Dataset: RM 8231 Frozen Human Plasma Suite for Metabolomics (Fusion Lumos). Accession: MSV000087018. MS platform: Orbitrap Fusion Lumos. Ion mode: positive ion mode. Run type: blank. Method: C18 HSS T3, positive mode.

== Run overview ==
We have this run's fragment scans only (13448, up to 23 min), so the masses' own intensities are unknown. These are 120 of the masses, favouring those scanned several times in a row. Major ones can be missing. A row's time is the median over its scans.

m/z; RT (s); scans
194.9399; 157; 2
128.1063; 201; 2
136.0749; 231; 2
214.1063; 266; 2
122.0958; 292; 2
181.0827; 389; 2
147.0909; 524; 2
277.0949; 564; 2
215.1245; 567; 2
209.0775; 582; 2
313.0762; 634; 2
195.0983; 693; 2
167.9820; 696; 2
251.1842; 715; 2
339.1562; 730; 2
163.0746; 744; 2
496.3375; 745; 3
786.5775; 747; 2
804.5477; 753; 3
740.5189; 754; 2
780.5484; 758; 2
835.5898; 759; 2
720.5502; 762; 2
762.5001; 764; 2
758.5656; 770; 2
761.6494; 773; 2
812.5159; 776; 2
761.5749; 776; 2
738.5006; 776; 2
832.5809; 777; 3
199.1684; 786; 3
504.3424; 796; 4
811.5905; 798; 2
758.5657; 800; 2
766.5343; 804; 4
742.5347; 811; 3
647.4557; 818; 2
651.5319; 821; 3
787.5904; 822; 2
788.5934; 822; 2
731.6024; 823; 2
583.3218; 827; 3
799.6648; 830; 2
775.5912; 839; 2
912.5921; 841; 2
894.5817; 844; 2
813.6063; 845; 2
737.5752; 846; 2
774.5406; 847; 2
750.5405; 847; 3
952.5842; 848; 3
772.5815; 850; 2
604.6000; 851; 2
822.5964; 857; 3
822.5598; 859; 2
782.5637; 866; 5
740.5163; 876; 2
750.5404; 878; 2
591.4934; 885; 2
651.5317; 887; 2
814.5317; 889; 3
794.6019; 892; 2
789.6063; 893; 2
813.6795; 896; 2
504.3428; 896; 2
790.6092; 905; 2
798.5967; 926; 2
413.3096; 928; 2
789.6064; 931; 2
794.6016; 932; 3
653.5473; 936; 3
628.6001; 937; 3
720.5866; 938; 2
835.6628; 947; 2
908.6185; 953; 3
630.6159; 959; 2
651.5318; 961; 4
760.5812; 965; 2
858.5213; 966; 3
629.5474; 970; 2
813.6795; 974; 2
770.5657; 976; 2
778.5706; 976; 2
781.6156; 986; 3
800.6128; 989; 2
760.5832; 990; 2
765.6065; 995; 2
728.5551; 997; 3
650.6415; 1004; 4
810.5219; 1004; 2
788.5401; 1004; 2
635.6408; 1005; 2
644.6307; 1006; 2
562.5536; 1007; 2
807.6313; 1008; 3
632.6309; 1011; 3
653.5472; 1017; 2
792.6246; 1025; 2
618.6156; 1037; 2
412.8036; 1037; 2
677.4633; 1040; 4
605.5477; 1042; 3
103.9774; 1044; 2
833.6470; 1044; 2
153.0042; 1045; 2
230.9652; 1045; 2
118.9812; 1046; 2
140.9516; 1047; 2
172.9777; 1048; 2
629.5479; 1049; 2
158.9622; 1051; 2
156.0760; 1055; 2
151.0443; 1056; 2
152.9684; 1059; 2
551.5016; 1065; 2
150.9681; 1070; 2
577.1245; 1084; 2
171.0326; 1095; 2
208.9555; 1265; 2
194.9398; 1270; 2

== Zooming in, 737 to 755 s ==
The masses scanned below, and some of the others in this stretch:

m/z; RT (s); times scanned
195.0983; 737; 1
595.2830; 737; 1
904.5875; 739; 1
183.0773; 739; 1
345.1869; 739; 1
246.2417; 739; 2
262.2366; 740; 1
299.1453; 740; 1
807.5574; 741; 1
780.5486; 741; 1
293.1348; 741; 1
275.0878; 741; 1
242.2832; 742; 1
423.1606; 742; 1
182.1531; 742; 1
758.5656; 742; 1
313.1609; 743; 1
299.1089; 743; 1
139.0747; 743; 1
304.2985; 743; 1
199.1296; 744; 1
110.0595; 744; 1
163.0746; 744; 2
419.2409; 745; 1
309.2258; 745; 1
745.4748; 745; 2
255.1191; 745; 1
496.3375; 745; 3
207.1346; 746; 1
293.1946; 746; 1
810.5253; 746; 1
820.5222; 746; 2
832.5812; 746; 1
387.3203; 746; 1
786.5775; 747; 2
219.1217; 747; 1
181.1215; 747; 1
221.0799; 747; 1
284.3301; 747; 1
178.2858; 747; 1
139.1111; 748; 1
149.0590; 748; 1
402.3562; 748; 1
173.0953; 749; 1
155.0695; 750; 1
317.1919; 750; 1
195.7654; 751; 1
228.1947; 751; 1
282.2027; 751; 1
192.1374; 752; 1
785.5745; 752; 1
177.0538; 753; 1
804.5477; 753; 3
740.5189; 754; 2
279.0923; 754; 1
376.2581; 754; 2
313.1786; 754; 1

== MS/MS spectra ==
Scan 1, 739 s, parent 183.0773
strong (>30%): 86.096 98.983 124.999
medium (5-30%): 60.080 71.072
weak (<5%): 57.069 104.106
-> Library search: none. Formula: undetermined. Small ions: 86.096 C5H12N+. Commonly read as 86.096 (leucine or isoleucine immonium), though other structures fit.

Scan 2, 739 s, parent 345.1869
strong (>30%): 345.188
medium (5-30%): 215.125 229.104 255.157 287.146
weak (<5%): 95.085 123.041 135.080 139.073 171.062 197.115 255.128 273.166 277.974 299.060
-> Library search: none. Formula: undetermined. Small ions: 135.080 C9H11O+, 95.085 C7H11+.

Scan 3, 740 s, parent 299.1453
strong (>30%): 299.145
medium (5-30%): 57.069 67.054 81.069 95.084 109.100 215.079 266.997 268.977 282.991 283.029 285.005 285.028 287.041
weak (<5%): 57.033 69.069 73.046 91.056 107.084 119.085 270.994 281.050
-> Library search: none. Formula: undetermined. Small ions: 119.085 C9H11+, 109.100 C8H13+, 107.084 C8H11+, 95.084 C7H11+, 81.069 C6H9+, 69.069 C5H9+, 67.054 C5H7+, 57.069 C4H9+, 57.033 C3H5O+.

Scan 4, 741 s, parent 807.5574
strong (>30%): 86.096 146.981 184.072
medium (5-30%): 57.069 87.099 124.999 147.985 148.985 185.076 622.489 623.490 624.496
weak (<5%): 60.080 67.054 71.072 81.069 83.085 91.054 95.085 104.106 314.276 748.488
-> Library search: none. Formula: undetermined. Small ions: 86.096 C5H12N+, 57.069 C4H9+.

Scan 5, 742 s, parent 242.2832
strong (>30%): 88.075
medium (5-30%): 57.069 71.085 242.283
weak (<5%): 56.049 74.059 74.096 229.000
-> Ion formula C16H36N+; adduct and structure open. Some main peaks are unassigned, so the spectrum may be mixed.

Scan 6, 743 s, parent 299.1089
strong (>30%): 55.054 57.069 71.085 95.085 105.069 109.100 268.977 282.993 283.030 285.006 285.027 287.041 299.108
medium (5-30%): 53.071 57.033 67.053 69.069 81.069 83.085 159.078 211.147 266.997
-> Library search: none. Formula: undetermined. Small ions: 109.100 C8H13+, 105.069 C8H9+, 95.085 C7H11+, 83.085 C6H11+, 81.069 C6H9+, 71.085 C5H11+, 69.069 C5H9+, 67.053 C5H7+, 57.069 C4H9+, 57.033 C3H5O+, 55.054 C4H7+.

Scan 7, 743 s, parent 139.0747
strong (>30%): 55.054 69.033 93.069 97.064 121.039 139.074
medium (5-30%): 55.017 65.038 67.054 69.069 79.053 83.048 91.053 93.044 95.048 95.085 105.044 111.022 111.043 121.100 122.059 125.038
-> Ion C8H11O2+, likely [M+H]+ of C8H10O2; structure open.
Assigned peaks: m/z 139.074 C8H11O2+ precursor | m/z 111.043 C6H7O2+ (loss of C2H4) | m/z 97.064 C6H9O+ (loss of C2H2O) | m/z 95.085 C7H11+ (loss of CO2) | m/z 95.048 C6H7O+ (loss of C2H4O) | m/z 93.069 C7H9+ (loss of CH2O2) | m/z 91.053 C7H7+ (loss of CH4O2) | m/z 83.048 C5H7O+ (loss of C3H4O) | m/z 79.053 C6H7+ (loss of C2H4O2) | m/z 69.069 C5H9+ (loss of C3H2O2) | m/z 69.033 C4H5O+ (loss of C4H6O) | m/z 67.054 C5H7+ (loss of C3H4O2) | m/z 65.038 C5H5+ (loss of C3H6O2) | m/z 55.054 C4H7+ (loss of C4H4O2) | m/z 55.017 C3H3O+ (loss of C5H8O)

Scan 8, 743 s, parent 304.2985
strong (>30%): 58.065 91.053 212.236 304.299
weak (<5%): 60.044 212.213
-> Ion formula C21H38N+; adduct and structure open. Class: Benzene and substituted derivatives.
Assigned peaks: m/z 304.299 C21H38N+ precursor | m/z 212.236 C14H30N+ (loss of C7H8) | m/z 91.053 C7H7+ | m/z 58.065 C3H8N+

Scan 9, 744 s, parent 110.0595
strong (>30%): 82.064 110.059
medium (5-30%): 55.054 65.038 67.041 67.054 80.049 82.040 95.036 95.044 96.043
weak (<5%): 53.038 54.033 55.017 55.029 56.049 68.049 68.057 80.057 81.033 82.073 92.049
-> Ion C6H8NO+, likely [M+H]+ of C6H7NO; structure open.
Assigned peaks: m/z 110.059 C6H8NO+ precursor | m/z 96.043 C5H6NO+ (loss of CH2) | m/z 95.036 C5H5NO+• | m/z 92.049 C6H6N+ (loss of H2O) | m/z 82.064 C5H8N+ (loss of CO) | m/z 81.033 C5H5O+ (loss of CH3N) | m/z 80.049 C5H6N+ (loss of CH2O) | m/z 68.049 C4H6N+ (loss of C2H2O) | m/z 67.054 C5H7+ (loss of HNCO) | m/z 65.038 C5H5+ (loss of CH3NO) | m/z 56.049 C3H6N+ (loss of C3H2O) | m/z 55.054 C4H7+ (loss of C2HNO) | m/z 55.017 C3H3O+ (loss of C3H5N) | m/z 54.033 C3H4N+ (loss of C3H4O) | m/z 53.038 C4H5+ (loss of C2H3NO)

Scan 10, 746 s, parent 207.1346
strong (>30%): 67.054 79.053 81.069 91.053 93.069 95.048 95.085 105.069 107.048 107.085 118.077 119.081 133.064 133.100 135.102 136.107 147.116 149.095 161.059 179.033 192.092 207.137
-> Ion formula C13H19O2+; adduct and structure open.
Assigned peaks: m/z 207.137 C13H19O2+ precursor | m/z 149.095 C10H13O+ (loss of C3H6O) | m/z 147.116 C11H15+ (loss of C2H4O2) | m/z 133.100 C10H13+ (loss of C3H6O2) | m/z 133.064 C9H9O+ (loss of C4H10O) | m/z 118.077 C9H10+• | m/z 107.085 C8H11+ (loss of C5H8O2) | m/z 107.048 C7H7O+ (loss of C6H12O) | m/z 105.069 C8H9+ (loss of C5H10O2) | m/z 95.085 C7H11+ (loss of C6H8O2) | m/z 95.048 C6H7O+ (loss of C7H12O) | m/z 93.069 C7H9+ (loss of C6H10O2) | m/z 91.053 C7H7+ (loss of C6H12O2) | m/z 81.069 C6H9+ (loss of C7H10O2) | m/z 79.053 C6H7+ (loss of C7H12O2) | m/z 67.054 C5H7+ (loss of C8H12O2)

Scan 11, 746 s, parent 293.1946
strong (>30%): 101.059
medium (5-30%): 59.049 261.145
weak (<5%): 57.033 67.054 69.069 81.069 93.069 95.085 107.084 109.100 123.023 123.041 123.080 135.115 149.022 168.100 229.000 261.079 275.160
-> Best ion formula, uncertain: C14H29O6+.
Assigned peaks: m/z 101.059 C5H9O2+ (loss of C9H20O4) | m/z 59.049 C3H7O+

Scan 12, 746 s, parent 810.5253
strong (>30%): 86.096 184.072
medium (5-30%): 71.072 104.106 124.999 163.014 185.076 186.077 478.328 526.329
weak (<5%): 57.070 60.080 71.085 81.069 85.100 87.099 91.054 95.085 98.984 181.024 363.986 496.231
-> Ion formula C44H77NO10P+; adduct and structure open. Class: Glycerophospholipids.
Possible structures (probability): 0.09 CCCCCC=CCC1C=CC(=O)C1=CC1OC1CCCC(=O)OC(COC(=O)CCCCCCCCCCCCCCC)COP(=O)(O)OCC[N+](C)(C)C as [M]+ | 0.05 CCC=CCC=CC=CC(O)CCCCCCCC(=O)OCC(COP(=O)(O)OCC[N+](C)(C)C)OC(=O)CCCCCCCCc1oc(CCC)c(C)c1C as [M+H]+ | 0.04 CCC=CCC=CC=CC(O)CCCCCCCC(=O)OC(COC(=O)CCCCCCCCc1oc(CCC)c(C)c1C)COP(=O)(O)OCC[N+](C)(C)C as [M+H]+ | 0.03 CCC=CCC(O)C=CC=CCCCCCCCC(=O)OCC(COP(=O)(O)OCC[N+](C)(C)C)OC(=O)CCCCCCCCc1oc(CCC)c(C)c1C as [M+H]+ | 0.79 not listed
Assigned peaks: m/z 184.072 C5H15NO4P+ | m/z 163.014 C5H8O4P+ | m/z 124.999 C2H6O4P+ | m/z 104.106 C5H14NO+ | m/z 86.096 C5H12N+

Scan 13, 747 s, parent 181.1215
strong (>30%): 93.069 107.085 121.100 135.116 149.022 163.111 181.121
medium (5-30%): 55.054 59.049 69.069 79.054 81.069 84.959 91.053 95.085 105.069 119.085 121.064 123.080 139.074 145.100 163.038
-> Ion formula C11H17O2+; adduct and structure open.
Assigned peaks: m/z 181.121 C11H17O2+ precursor | m/z 163.111 C11H15O+ (loss of H2O) | m/z 145.100 C11H13+ (loss of 2 H2O) | m/z 139.074 C8H11O2+ (loss of C3H6) | m/z 135.116 C10H15+ (loss of CH2O2) | m/z 123.080 C8H11O+ (loss of C3H6O) | m/z 121.100 C9H13+ (loss of C2H4O2) | m/z 121.064 C8H9O+ (loss of C3H8O) | m/z 119.085 C9H11+ (loss of C2H6O2) | m/z 107.085 C8H11+ (loss of C3H6O2) | m/z 105.069 C8H9+ (loss of C3H8O2) | m/z 95.085 C7H11+ (loss of C4H6O2) | m/z 93.069 C7H9+ (loss of C4H8O2) | m/z 91.053 C7H7+ (loss of C4H10O2) | m/z 81.069 C6H9+ (loss of C5H8O2) | m/z 79.054 C6H7+ (loss of C5H10O2) | m/z 69.069 C5H9+ (loss of C6H8O2) | m/z 59.049 C3H7O+ (loss of C8H10O) | m/z 55.054 C4H7+ (loss of C7H10O2)

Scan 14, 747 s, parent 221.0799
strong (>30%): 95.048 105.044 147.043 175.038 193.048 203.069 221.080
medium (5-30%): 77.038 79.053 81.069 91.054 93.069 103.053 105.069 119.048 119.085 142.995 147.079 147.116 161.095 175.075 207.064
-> Ion formula C12H13O4+; adduct and structure open.
Assigned peaks: m/z 221.080 C12H13O4+ precursor | m/z 207.064 C11H11O4+ (loss of CH2) | m/z 203.069 C12H11O3+ (loss of H2O) | m/z 193.048 C10H9O4+ (loss of C2H4) | m/z 175.075 C11H11O2+ (loss of CH2O2) | m/z 175.038 C10H7O3+ (loss of C2H6O) | m/z 147.079 C10H11O+ (loss of C2H2O3) | m/z 147.043 C9H7O2+ (loss of C3H6O2) | m/z 119.085 C9H11+ (loss of C3H2O4) | m/z 119.048 C8H7O+ (loss of C4H6O3) | m/z 105.069 C8H9+ (loss of C4H4O4) | m/z 103.053 C8H7+ (loss of C4H6O4) | m/z 95.048 C6H7O+ (loss of C6H6O3) | m/z 93.069 C7H9+ (loss of C5H4O4) | m/z 91.054 C7H7+ (loss of C5H6O4) | m/z 81.069 C6H9+ (loss of C6H4O4) | m/z 79.053 C6H7+ (loss of C6H6O4) | m/z 77.038 C6H5+ (loss of C6H8O4)

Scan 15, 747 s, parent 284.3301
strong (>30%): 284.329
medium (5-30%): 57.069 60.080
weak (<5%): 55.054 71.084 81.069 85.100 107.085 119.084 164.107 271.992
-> Ion formula C19H42N+; adduct and structure open. Class: Organonitrogen compounds.
Assigned peaks: m/z 284.329 C19H42N+ precursor | m/z 85.100 C6H13+ (loss of C13H29N) | m/z 71.084 C5H11+ | m/z 60.080 C3H10N+ | m/z 57.069 C4H9+ | m/z 55.054 C4H7+

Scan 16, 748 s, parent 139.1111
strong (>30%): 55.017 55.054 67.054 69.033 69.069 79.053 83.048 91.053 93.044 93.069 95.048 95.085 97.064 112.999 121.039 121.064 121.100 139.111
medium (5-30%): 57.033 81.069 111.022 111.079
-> Ion C9H15O+, likely [M+H]+ of C9H14O; structure open.
Assigned peaks: m/z 139.111 C9H15O+ precursor | m/z 121.100 C9H13+ (loss of H2O) | m/z 111.079 C7H11O+ (loss of C2H4) | m/z 97.064 C6H9O+ (loss of C3H6) | m/z 95.085 C7H11+ (loss of C2H4O) | m/z 95.048 C6H7O+ (loss of C3H8) | m/z 93.069 C7H9+ (loss of C2H6O) | m/z 91.053 C7H7+ | m/z 83.048 C5H7O+ (loss of C4H8) | m/z 81.069 C6H9+ (loss of C3H6O) | m/z 79.053 C6H7+ (loss of C3H8O) | m/z 69.069 C5H9+ (loss of C4H6O) | m/z 69.033 C4H5O+ (loss of C5H10) | m/z 67.054 C5H7+ (loss of C4H8O) | m/z 57.033 C3H5O+ (loss of C6H10) | m/z 55.054 C4H7+ (loss of C5H8O) | m/z 55.017 C3H3O+ (loss of C6H12)

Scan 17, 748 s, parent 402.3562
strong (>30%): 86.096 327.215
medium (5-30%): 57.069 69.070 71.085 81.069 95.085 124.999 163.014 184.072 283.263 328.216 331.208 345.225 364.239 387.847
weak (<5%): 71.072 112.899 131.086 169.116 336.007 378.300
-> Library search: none. Formula: undetermined. Small ions: 95.085 C7H11+, 86.096 C5H12N+, 81.069 C6H9+, 71.085 C5H11+, 69.070 C5H9+, 57.069 C4H9+.

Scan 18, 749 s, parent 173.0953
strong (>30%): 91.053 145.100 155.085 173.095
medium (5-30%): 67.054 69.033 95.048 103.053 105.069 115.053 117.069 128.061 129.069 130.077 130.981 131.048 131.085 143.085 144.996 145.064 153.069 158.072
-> Ion formula C12H13O+; adduct and structure open.
Assigned peaks: m/z 173.095 C12H13O+ precursor | m/z 158.072 C11H10O+• | m/z 155.085 C12H11+ (loss of H2O) | m/z 145.100 C11H13+ (loss of CO) | m/z 145.064 C10H9O+ (loss of C2H4) | m/z 143.085 C11H11+ (loss of CH2O) | m/z 131.085 C10H11+ (loss of C2H2O) | m/z 131.048 C9H7O+ (loss of C3H6) | m/z 130.077 C10H10+• | m/z 129.069 C10H9+ (loss of C2H4O) | m/z 128.061 C10H8+• | m/z 117.069 C9H9+ (loss of C3H4O) | m/z 115.053 C9H7+ (loss of C3H6O) | m/z 105.069 C8H9+ (loss of C4H4O) | m/z 103.053 C8H7+ (loss of C4H6O) | m/z 95.048 C6H7O+ (loss of C6H6) | m/z 91.053 C7H7+ (loss of C5H6O) | m/z 69.033 C4H5O+ (loss of C8H8) | m/z 67.054 C5H7+ (loss of C7H6O)

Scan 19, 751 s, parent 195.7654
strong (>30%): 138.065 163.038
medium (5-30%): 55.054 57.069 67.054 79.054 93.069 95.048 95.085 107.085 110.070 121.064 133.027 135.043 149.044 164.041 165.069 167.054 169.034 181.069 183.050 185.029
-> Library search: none. Formula: undetermined.

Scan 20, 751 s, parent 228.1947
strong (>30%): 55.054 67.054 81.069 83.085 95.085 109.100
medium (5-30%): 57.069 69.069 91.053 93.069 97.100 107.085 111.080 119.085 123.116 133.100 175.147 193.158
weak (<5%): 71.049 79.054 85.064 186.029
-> Ion formula C13H26NO2+; adduct and structure open.
Assigned peaks: m/z 193.158 C13H21O+ (loss of H2O + NH3) | m/z 175.147 C13H19+ (loss of 2 H2O + NH3) | m/z 133.100 C10H13+ | m/z 123.116 C9H15+ (loss of C4H11NO2) | m/z 119.085 C9H11+ | m/z 111.080 C7H11O+ (loss of C6H15NO) | m/z 109.100 C8H13+ (loss of C5H13NO2) | m/z 107.085 C8H11+ | m/z 97.100 C7H13+ (loss of C6H13NO2) | m/z 95.085 C7H11+ (loss of C6H15NO2) | m/z 93.069 C7H9+ | m/z 91.053 C7H7+ | m/z 85.064 C5H9O+ (loss of C8H17NO) | m/z 83.085 C6H11+ (loss of C7H15NO2) | m/z 81.069 C6H9+ (loss of C7H17NO2) | m/z 79.054 C6H7+ | m/z 69.069 C5H9+ (loss of C8H17NO2) | m/z 67.054 C5H7+ (loss of C8H19NO2) | m/z 57.069 C4H9+ (loss of C9H17NO2) | m/z 55.054 C4H7+ (loss of C9H19NO2)

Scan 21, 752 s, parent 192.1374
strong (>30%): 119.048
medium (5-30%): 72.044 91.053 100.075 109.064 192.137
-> DEET, C12H17NO, [M+H]+, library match (level 2). SMILES CCN(CC)C(=O)c1cccc(C)c1. Compound class: Benzenoids > Benzene and substituted derivatives.
Assigned peaks: m/z 192.137 C12H18NO+ precursor | m/z 119.048 C8H7O+ from *C(=O)c1cccc(C)c1 | m/z 109.064 C7H9O+ (loss of C5H9N) | m/z 100.075 C5H10NO+ from *C(=O)N(CC)CC | m/z 91.053 C7H7+ from *c1cccc(C)c1 | m/z 72.044 C3H6NO+ (loss of C9H12)

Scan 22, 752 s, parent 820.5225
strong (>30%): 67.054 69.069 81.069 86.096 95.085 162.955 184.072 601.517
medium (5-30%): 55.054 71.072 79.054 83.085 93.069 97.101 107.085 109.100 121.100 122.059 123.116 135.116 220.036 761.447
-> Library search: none. Formula: undetermined. Neutral losses: C3H9N to 761.447. Small ions: 135.116 C10H15+, 123.116 C9H15+, 122.059 C7H8NO+, 121.100 C9H13+, 109.100 C8H13+, 107.085 C8H11+, 97.101 C7H13+, 95.085 C7H11+, 93.069 C7H9+, 86.096 C5H12N+, 83.085 C6H11+, 81.069 C6H9+, 79.054 C6H7+, 69.069 C5H9+, 67.054 C5H7+, 55.054 C4H7+.

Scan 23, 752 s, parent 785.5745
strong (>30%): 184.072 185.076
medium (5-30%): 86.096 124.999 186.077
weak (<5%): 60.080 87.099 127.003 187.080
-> Best ion formula, uncertain: C41H83N2NaO8P+. This ion alone may not settle the call.
Assigned peaks: m/z 86.096 C5H12N+ | m/z 60.080 C3H10N+

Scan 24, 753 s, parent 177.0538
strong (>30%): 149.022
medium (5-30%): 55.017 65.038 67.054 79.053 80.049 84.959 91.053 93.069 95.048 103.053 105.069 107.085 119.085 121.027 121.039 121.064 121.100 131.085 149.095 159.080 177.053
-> Ion formula C10H9O3+; adduct and structure open. Possibly formed in the source.
Assigned peaks: m/z 177.053 C10H9O3+ precursor | m/z 149.022 C8H5O3+ (loss of C2H4) | m/z 121.064 C8H9O+ (loss of C2O2) | m/z 121.027 C7H5O2+ (loss of C3H4O) | m/z 105.069 C8H9+ (loss of C2O3) | m/z 103.053 C8H7+ (loss of C2H2O3) | m/z 95.048 C6H7O+ (loss of C4H2O2) | m/z 93.069 C7H9+ (loss of C3O3) | m/z 91.053 C7H7+ (loss of C3H2O3) | m/z 79.053 C6H7+ (loss of C4H2O3) | m/z 65.038 C5H5+ (loss of C5H4O3) | m/z 55.017 C3H3O+ (loss of C7H6O2)

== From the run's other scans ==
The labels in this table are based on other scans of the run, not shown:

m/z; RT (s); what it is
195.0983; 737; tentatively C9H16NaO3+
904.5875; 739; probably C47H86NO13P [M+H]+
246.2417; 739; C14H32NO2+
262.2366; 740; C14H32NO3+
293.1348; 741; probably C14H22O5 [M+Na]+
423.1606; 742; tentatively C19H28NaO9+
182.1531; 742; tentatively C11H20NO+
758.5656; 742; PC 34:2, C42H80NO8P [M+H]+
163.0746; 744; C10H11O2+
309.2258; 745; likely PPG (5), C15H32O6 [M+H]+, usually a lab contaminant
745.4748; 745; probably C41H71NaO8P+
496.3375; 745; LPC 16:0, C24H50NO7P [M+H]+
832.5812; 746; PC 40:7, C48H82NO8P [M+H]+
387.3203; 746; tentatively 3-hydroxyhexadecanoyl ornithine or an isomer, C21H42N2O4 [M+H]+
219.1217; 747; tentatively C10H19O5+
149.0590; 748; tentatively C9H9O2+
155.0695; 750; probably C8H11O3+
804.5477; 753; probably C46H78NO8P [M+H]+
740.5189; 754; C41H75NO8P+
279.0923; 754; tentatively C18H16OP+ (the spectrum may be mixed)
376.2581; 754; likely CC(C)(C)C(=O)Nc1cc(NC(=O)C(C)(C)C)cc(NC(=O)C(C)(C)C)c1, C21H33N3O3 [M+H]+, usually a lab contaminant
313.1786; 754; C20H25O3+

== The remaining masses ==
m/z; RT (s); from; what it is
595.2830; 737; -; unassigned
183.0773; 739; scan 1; unassigned
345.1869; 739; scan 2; unassigned
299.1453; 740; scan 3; unassigned
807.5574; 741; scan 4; unassigned
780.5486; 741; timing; probably [M+Na]+ of the molecule that gives 758.5656 (PC 34:2)
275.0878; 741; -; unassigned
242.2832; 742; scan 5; probably C16H36N+ (the spectrum may be mixed)
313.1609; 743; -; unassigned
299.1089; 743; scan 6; unassigned
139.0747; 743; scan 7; probably C8H10O2 [M+H]+
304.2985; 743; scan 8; C21H38N+
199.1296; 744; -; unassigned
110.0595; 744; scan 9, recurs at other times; probably C6H7NO [M+H]+ (perhaps background, or a peak's tail)
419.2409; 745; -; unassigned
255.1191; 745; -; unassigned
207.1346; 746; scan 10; C13H19O2+
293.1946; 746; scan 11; tentatively C14H29O6+
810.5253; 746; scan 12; C44H77NO10P+
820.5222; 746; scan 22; unassigned
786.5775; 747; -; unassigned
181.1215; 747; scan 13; C11H17O2+
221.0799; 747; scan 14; C12H13O4+
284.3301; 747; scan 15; C19H42N+
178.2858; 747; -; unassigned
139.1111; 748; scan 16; probably C9H14O [M+H]+
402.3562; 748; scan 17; unassigned
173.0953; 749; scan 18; C12H13O+
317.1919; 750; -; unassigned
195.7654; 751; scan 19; unassigned
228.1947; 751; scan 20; C13H26NO2+
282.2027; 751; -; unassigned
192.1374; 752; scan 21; putatively DEET, C12H17NO [M+H]+
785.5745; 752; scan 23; tentatively C41H83N2NaO8P+
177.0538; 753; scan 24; C10H9O3+

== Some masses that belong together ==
- At 742 s, 2 masses probably come from one molecule, PC 34:2 (C42H80NO8P): 758.5656 [M+H]+ and 780.5486 [M+Na]+.